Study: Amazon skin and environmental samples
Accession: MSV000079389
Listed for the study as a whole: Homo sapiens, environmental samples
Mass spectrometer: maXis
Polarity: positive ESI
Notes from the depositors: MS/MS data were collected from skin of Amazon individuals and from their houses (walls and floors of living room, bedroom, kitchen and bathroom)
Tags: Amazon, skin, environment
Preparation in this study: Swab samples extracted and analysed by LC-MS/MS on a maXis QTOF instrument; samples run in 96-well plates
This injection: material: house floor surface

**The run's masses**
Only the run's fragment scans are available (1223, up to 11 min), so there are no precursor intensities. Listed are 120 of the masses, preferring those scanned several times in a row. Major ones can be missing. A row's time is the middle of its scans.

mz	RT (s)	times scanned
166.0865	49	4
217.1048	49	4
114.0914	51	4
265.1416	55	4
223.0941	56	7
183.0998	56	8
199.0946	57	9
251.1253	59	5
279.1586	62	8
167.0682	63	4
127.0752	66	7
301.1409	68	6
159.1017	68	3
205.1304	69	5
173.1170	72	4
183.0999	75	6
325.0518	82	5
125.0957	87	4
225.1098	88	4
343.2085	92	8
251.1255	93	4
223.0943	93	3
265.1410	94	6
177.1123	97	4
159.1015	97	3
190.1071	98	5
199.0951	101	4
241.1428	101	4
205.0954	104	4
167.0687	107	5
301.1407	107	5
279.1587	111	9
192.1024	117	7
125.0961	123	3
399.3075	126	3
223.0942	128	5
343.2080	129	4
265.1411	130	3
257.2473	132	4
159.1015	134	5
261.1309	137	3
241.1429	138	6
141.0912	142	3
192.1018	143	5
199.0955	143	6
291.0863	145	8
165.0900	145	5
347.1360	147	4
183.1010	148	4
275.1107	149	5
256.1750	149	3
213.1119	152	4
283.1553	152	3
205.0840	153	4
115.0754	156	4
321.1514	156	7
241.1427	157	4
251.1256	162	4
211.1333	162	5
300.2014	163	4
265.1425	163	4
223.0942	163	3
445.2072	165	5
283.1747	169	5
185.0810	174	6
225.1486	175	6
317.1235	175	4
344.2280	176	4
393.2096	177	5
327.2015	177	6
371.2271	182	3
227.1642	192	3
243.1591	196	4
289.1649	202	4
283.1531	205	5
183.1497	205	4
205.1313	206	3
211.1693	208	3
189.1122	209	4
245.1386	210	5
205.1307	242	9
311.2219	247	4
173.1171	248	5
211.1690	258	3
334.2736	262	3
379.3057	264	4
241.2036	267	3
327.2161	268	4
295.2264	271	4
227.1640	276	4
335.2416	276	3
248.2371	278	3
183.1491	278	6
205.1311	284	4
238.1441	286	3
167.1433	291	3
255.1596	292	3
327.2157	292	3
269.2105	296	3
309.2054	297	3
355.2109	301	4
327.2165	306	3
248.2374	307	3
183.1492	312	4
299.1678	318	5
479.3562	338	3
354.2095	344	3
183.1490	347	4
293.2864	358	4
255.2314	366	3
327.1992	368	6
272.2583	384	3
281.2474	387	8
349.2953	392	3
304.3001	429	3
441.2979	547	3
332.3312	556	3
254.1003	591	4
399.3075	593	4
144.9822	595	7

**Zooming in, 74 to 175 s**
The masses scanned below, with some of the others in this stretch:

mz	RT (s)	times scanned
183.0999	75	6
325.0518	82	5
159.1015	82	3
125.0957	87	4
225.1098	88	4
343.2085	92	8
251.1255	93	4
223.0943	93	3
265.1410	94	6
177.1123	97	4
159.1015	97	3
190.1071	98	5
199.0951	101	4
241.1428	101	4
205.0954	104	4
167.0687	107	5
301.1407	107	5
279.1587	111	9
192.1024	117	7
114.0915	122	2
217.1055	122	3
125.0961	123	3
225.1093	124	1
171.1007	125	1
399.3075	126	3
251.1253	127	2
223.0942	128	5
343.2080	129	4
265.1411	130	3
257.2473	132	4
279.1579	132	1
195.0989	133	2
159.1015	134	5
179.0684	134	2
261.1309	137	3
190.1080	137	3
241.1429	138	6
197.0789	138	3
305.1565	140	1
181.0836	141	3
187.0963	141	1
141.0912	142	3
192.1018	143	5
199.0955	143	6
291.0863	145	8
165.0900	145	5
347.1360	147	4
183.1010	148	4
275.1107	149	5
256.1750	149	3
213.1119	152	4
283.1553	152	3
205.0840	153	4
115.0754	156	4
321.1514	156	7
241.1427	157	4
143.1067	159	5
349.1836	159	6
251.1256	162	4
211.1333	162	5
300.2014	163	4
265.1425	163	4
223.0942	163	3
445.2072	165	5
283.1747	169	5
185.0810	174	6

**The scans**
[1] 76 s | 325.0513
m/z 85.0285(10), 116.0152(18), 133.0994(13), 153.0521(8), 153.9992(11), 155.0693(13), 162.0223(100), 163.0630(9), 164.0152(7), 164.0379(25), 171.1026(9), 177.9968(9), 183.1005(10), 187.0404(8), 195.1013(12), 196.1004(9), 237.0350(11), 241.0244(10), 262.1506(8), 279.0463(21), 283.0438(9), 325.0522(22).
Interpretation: Likely N,N'-Diacetyl-L-cystine, CC(=O)NC(CSSCC(NC(C)=O)C(=O)O)C(=O)O (C10H16N2O6S2, [M+H]+). (p = 0.84). Class: Carboxylic acids and derivatives.
Assigned peaks: 325.0522: precursor; 279.0463: C9H15N2O4S2+ (CH2O2 lost); 237.0350: C7H13N2O3S2+ (C3H4O3 lost); 171.1026: C9H15O3+; 164.0379: C5H10NO3S+ from *SCC(NC(C)=O)C(=O)O; 162.0223: C5H8NO3S+ from *SCC(NC(C)=O)C(=O)O; 155.0693: C8H11O3+; 153.9992: C3H8NO2S2+; 153.0521: C4H13N2S2+; 85.0285: C4H5O2+
Candidates for C10H16N2O6S2 [M+H]+, with the chance of each: N,N'-Diacetyl-L-cystine, CC(=O)NC(CSSCC(NC(C)=O)C(=O)O)C(=O)O (0.84); none of these (0.16)

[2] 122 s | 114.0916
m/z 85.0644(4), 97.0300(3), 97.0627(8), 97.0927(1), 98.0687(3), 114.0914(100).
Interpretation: Tentative composition C6H12NO+.

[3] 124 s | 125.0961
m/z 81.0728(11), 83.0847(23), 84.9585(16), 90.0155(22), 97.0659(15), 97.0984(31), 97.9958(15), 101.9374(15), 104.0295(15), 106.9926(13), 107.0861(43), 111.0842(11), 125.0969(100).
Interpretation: Ion formula C8H13O+; adduct and structure open.

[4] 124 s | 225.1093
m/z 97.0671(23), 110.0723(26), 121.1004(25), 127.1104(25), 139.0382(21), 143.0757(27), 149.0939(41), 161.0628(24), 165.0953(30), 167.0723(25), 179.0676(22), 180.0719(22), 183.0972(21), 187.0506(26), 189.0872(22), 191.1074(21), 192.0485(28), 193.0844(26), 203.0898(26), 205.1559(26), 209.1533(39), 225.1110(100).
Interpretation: Tentative composition C10H18NaO4+. This scan alone may not settle the call. Some main peaks are unassigned, so the spectrum may be mixed.

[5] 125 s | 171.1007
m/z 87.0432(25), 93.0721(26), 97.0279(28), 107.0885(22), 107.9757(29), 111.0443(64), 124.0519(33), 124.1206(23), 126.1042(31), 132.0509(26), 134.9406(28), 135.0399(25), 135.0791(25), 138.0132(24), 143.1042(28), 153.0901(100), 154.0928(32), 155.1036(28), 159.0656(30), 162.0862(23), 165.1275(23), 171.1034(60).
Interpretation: Mass differences fit H2O to 153.0901, 2 H2O to 135.0791. Low-mass fragments fit 87.0432 C4H7O2+. Formula: undetermined. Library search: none.

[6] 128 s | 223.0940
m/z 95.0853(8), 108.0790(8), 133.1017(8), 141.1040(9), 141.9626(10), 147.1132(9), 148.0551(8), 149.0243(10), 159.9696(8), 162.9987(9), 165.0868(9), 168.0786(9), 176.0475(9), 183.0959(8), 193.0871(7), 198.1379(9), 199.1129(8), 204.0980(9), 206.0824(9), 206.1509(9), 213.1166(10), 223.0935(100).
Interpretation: Tentative composition C10H16NaO4+. This scan alone may not settle the call.

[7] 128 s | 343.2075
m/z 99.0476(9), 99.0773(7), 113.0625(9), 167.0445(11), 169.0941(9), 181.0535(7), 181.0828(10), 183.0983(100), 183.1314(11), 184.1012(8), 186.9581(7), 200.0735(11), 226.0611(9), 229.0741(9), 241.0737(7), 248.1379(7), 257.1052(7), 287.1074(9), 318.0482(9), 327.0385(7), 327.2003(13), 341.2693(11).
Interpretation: Tentative composition C16H32NaO6+. This scan alone may not settle the call. (p = 0.57).
Assigned peaks: 183.0983: C8H16NaO3+; 181.0828: C8H14NaO3+

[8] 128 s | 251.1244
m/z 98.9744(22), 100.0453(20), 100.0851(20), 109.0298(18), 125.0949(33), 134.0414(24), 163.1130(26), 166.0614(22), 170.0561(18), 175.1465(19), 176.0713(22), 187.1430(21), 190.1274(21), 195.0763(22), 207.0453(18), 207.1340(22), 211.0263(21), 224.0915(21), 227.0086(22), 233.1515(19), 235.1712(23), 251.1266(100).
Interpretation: Tentative composition C12H20NaO4+. This scan alone may not settle the call. Some main peaks are unassigned, so the spectrum may be mixed.

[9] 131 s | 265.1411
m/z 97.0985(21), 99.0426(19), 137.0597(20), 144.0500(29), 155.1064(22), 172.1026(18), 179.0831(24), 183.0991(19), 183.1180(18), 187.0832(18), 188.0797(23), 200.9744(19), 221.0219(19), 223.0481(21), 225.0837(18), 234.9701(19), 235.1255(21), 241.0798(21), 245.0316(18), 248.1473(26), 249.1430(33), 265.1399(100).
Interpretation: Tentative composition C13H22NaO4+. Another ion of the same compound would help confirm this. Some main peaks are unassigned, so the spectrum may be mixed.

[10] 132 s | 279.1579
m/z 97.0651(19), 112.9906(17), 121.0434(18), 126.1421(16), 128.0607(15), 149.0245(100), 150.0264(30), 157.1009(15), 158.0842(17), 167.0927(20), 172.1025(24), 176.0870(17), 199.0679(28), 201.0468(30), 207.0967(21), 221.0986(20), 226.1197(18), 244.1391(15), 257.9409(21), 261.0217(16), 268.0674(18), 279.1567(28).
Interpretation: Tentative composition C16H23O4+. This scan alone may not settle the call. Some main peaks are unassigned, so the spectrum may be mixed.

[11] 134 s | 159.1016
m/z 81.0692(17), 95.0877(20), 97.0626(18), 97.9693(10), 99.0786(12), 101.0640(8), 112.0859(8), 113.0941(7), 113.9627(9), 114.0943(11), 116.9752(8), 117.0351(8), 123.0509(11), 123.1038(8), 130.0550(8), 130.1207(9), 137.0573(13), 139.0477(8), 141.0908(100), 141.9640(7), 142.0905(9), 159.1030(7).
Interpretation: Ion formula C8H15O3+; adduct and structure open. (p = 0.99).
Assigned peaks: 159.1030: precursor; 141.0908: C8H13O2+ (H2O lost); 81.0692: C6H9+ (C2H6O3 lost)

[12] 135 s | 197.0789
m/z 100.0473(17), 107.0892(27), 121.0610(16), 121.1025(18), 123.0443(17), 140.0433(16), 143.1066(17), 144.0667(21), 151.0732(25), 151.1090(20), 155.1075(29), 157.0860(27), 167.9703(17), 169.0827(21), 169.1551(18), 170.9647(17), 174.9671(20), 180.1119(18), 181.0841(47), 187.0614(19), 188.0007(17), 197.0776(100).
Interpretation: Tentative composition C8H14NaO4+. Some main peaks are unassigned, so the spectrum may be mixed.

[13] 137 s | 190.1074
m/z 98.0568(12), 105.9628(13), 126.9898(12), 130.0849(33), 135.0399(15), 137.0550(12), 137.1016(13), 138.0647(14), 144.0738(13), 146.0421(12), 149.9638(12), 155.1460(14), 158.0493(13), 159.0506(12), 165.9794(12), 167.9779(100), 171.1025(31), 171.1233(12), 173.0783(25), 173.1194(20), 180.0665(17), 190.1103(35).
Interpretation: Tentative composition C8H16NO4+. Some main peaks are unassigned, so the spectrum may be mixed.

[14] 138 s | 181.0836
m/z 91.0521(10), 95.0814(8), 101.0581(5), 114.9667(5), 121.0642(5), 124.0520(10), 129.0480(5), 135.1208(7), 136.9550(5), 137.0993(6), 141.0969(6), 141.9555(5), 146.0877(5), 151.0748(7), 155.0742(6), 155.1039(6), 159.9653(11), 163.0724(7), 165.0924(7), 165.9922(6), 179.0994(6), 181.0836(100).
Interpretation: Tentative composition C8H14NaO3+.

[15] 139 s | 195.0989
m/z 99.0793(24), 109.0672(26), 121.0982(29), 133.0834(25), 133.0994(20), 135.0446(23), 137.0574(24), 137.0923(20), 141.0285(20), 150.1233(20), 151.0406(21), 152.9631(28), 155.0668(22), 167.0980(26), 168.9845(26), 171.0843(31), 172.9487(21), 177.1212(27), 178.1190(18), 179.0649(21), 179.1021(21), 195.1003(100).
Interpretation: Tentative composition C9H16NaO3+. This scan alone may not settle the call.

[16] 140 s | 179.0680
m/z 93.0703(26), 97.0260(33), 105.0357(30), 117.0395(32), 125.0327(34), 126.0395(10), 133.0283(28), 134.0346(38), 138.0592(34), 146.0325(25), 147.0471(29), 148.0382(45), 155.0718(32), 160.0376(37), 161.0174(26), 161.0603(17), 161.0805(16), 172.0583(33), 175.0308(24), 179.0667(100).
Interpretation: Ion formula C8H12NaO3+; adduct and structure open. Another ion of the same compound would help confirm this.

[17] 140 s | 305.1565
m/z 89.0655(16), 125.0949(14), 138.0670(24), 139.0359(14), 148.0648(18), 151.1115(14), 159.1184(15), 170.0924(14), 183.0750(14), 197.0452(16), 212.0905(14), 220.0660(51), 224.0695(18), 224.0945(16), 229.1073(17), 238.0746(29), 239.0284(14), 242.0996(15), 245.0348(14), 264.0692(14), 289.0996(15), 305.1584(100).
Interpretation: Tentative composition C12H26NaO7+. Another ion of the same compound would help confirm this. Some main peaks are unassigned, so the spectrum may be mixed.

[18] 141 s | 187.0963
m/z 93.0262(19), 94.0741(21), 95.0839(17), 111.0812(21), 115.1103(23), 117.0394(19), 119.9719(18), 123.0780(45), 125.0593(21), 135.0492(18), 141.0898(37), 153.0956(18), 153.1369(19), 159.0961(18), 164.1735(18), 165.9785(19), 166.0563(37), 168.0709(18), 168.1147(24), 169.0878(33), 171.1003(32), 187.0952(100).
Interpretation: Tentative composition C9H15O4+. Some main peaks are unassigned, so the spectrum may be mixed.

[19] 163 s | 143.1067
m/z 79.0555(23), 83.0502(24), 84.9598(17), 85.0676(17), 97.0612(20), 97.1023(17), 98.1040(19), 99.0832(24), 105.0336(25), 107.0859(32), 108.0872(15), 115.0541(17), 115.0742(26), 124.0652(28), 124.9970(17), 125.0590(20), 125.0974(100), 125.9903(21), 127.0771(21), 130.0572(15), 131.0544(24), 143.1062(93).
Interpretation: Likely formula C8H14O2 ([M+H]+, ion C8H15O2+).

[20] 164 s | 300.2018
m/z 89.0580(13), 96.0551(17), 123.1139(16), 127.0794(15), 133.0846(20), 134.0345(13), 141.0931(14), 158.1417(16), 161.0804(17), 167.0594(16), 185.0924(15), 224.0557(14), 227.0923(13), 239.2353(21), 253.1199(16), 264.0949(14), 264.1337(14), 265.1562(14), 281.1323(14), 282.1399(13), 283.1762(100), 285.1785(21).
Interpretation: Ion formula C12H30NO7+; adduct and structure open. This scan alone may not settle the call. Some main peaks are unassigned, so the spectrum may be mixed.

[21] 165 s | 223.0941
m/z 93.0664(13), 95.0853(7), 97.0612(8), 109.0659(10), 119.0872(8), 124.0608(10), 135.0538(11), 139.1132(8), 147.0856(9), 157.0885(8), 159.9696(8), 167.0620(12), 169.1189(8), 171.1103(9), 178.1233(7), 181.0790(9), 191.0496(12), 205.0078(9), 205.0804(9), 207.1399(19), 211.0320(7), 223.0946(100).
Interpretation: Tentative composition C10H16NaO4+. This scan alone may not settle the call.

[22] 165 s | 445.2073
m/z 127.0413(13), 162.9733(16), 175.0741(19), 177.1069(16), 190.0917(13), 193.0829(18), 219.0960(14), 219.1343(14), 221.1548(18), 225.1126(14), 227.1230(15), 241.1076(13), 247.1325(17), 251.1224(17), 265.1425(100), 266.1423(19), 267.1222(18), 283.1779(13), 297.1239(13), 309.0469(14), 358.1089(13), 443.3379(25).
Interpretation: Ion formula C21H33O10+; adduct and structure open. This scan alone may not settle the call. Some main peaks are unassigned, so the spectrum may be mixed.

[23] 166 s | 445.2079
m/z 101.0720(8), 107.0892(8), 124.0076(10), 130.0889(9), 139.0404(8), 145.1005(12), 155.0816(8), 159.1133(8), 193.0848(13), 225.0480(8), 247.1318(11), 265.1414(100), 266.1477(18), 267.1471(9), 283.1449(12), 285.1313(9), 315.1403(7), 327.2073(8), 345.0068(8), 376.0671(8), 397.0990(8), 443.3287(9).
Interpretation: Ion formula C21H33O10+; adduct and structure open. This scan alone may not settle the call.

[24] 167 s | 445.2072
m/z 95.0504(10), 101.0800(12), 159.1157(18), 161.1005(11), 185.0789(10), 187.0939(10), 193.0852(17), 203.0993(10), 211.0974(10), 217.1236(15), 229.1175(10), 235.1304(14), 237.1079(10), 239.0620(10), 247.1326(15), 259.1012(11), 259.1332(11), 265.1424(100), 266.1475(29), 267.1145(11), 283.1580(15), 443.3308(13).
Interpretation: Tentative composition C21H33O10+.

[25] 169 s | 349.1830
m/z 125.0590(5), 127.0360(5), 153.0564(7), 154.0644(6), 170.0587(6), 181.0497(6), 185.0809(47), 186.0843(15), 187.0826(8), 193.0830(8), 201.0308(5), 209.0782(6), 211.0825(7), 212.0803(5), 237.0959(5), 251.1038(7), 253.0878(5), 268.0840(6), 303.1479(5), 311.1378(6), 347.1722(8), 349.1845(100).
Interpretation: Ion formula C14H30NaO8+; adduct and structure open. Another ion of the same compound would help confirm this.

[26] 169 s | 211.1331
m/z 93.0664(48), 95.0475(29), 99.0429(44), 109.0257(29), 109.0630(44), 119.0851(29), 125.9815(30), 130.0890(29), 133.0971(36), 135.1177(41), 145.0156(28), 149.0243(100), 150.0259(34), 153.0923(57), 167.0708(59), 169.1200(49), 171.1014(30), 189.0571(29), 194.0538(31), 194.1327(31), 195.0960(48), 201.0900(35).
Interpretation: Low-mass fragments fit 135.1177 C10H15+, 119.0851 C9H11+. Formula: undetermined. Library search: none.

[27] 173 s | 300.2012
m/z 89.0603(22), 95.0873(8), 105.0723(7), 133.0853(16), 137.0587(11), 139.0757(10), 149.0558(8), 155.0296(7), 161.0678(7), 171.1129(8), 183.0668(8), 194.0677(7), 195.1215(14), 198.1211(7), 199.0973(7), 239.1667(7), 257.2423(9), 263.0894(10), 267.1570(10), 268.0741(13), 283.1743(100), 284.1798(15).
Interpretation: Mass differences fit NH3 to 283.1743. Low-mass fragments fit 89.0603 C4H9O2+. Formula: undetermined. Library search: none.

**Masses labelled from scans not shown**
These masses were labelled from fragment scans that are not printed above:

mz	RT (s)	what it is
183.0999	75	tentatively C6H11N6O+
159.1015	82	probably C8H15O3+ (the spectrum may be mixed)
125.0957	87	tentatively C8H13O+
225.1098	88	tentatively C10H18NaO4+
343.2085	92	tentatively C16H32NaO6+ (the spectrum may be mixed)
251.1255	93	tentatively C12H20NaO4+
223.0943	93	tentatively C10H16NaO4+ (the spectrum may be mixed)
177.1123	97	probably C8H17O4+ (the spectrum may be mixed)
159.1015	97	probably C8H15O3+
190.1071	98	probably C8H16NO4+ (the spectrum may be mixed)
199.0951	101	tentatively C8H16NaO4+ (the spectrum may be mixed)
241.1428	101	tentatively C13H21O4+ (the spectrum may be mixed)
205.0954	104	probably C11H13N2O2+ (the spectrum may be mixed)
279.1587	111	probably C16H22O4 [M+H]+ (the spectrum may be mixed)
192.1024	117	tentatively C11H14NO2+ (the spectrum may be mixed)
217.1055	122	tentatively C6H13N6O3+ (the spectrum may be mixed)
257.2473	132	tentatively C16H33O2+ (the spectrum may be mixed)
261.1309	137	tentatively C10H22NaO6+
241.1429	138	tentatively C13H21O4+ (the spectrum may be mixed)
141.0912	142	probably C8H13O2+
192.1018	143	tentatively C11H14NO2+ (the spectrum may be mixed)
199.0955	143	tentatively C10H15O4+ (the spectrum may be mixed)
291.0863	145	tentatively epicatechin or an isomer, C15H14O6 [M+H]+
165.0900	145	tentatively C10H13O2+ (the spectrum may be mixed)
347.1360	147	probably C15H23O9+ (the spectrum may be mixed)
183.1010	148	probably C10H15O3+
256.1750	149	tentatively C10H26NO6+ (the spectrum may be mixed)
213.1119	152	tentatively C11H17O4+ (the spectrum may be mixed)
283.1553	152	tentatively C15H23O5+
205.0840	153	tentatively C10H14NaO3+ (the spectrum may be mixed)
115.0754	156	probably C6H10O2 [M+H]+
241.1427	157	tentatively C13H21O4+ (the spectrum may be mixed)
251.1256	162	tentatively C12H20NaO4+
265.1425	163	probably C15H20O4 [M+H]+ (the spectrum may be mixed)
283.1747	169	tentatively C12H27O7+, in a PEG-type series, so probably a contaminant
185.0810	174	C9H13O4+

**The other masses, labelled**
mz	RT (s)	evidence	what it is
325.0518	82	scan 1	likely N,N'-Diacetyl-L-cystine, C10H16N2O6S2 [M+H]+
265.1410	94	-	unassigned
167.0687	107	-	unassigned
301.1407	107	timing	probably [M+Na]+ of the molecule that gives 279.1587 (C16H22O4)
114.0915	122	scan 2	tentatively C6H12NO+
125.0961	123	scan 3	probably C8H13O+
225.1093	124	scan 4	tentatively C10H18NaO4+ (the spectrum may be mixed)
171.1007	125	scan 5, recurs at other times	unassigned (perhaps background, or a peak's tail)
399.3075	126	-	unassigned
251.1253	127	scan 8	tentatively C12H20NaO4+ (the spectrum may be mixed)
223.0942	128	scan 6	tentatively C10H16NaO4+
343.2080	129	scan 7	tentatively C16H32NaO6+
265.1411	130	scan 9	tentatively C13H22NaO4+ (the spectrum may be mixed)
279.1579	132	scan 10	tentatively C16H23O4+ (the spectrum may be mixed)
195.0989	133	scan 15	tentatively C9H16NaO3+
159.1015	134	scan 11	C8H15O3+
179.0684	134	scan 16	probably C8H12NaO3+
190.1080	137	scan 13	tentatively C8H16NO4+ (the spectrum may be mixed)
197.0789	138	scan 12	tentatively C8H14NaO4+ (the spectrum may be mixed)
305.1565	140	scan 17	tentatively C12H26NaO7+ (the spectrum may be mixed)
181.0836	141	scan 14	tentatively C8H14NaO3+
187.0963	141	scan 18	tentatively C9H15O4+ (the spectrum may be mixed)
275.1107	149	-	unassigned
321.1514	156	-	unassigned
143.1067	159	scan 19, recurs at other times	probably C8H14O2 [M+H]+ (perhaps background, or a peak's tail)
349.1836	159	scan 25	probably C14H30NaO8+
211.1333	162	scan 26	unassigned
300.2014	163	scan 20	probably C12H30NO7+ (the spectrum may be mixed)
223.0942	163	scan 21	tentatively C10H16NaO4+
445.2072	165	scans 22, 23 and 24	probably C21H33O10+ (the spectrum may be mixed)

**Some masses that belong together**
- At 111 s, 2 masses probably come from one molecule, C16H22O4: 279.1587 [M+H]+ and 301.1407 [M+Na]+.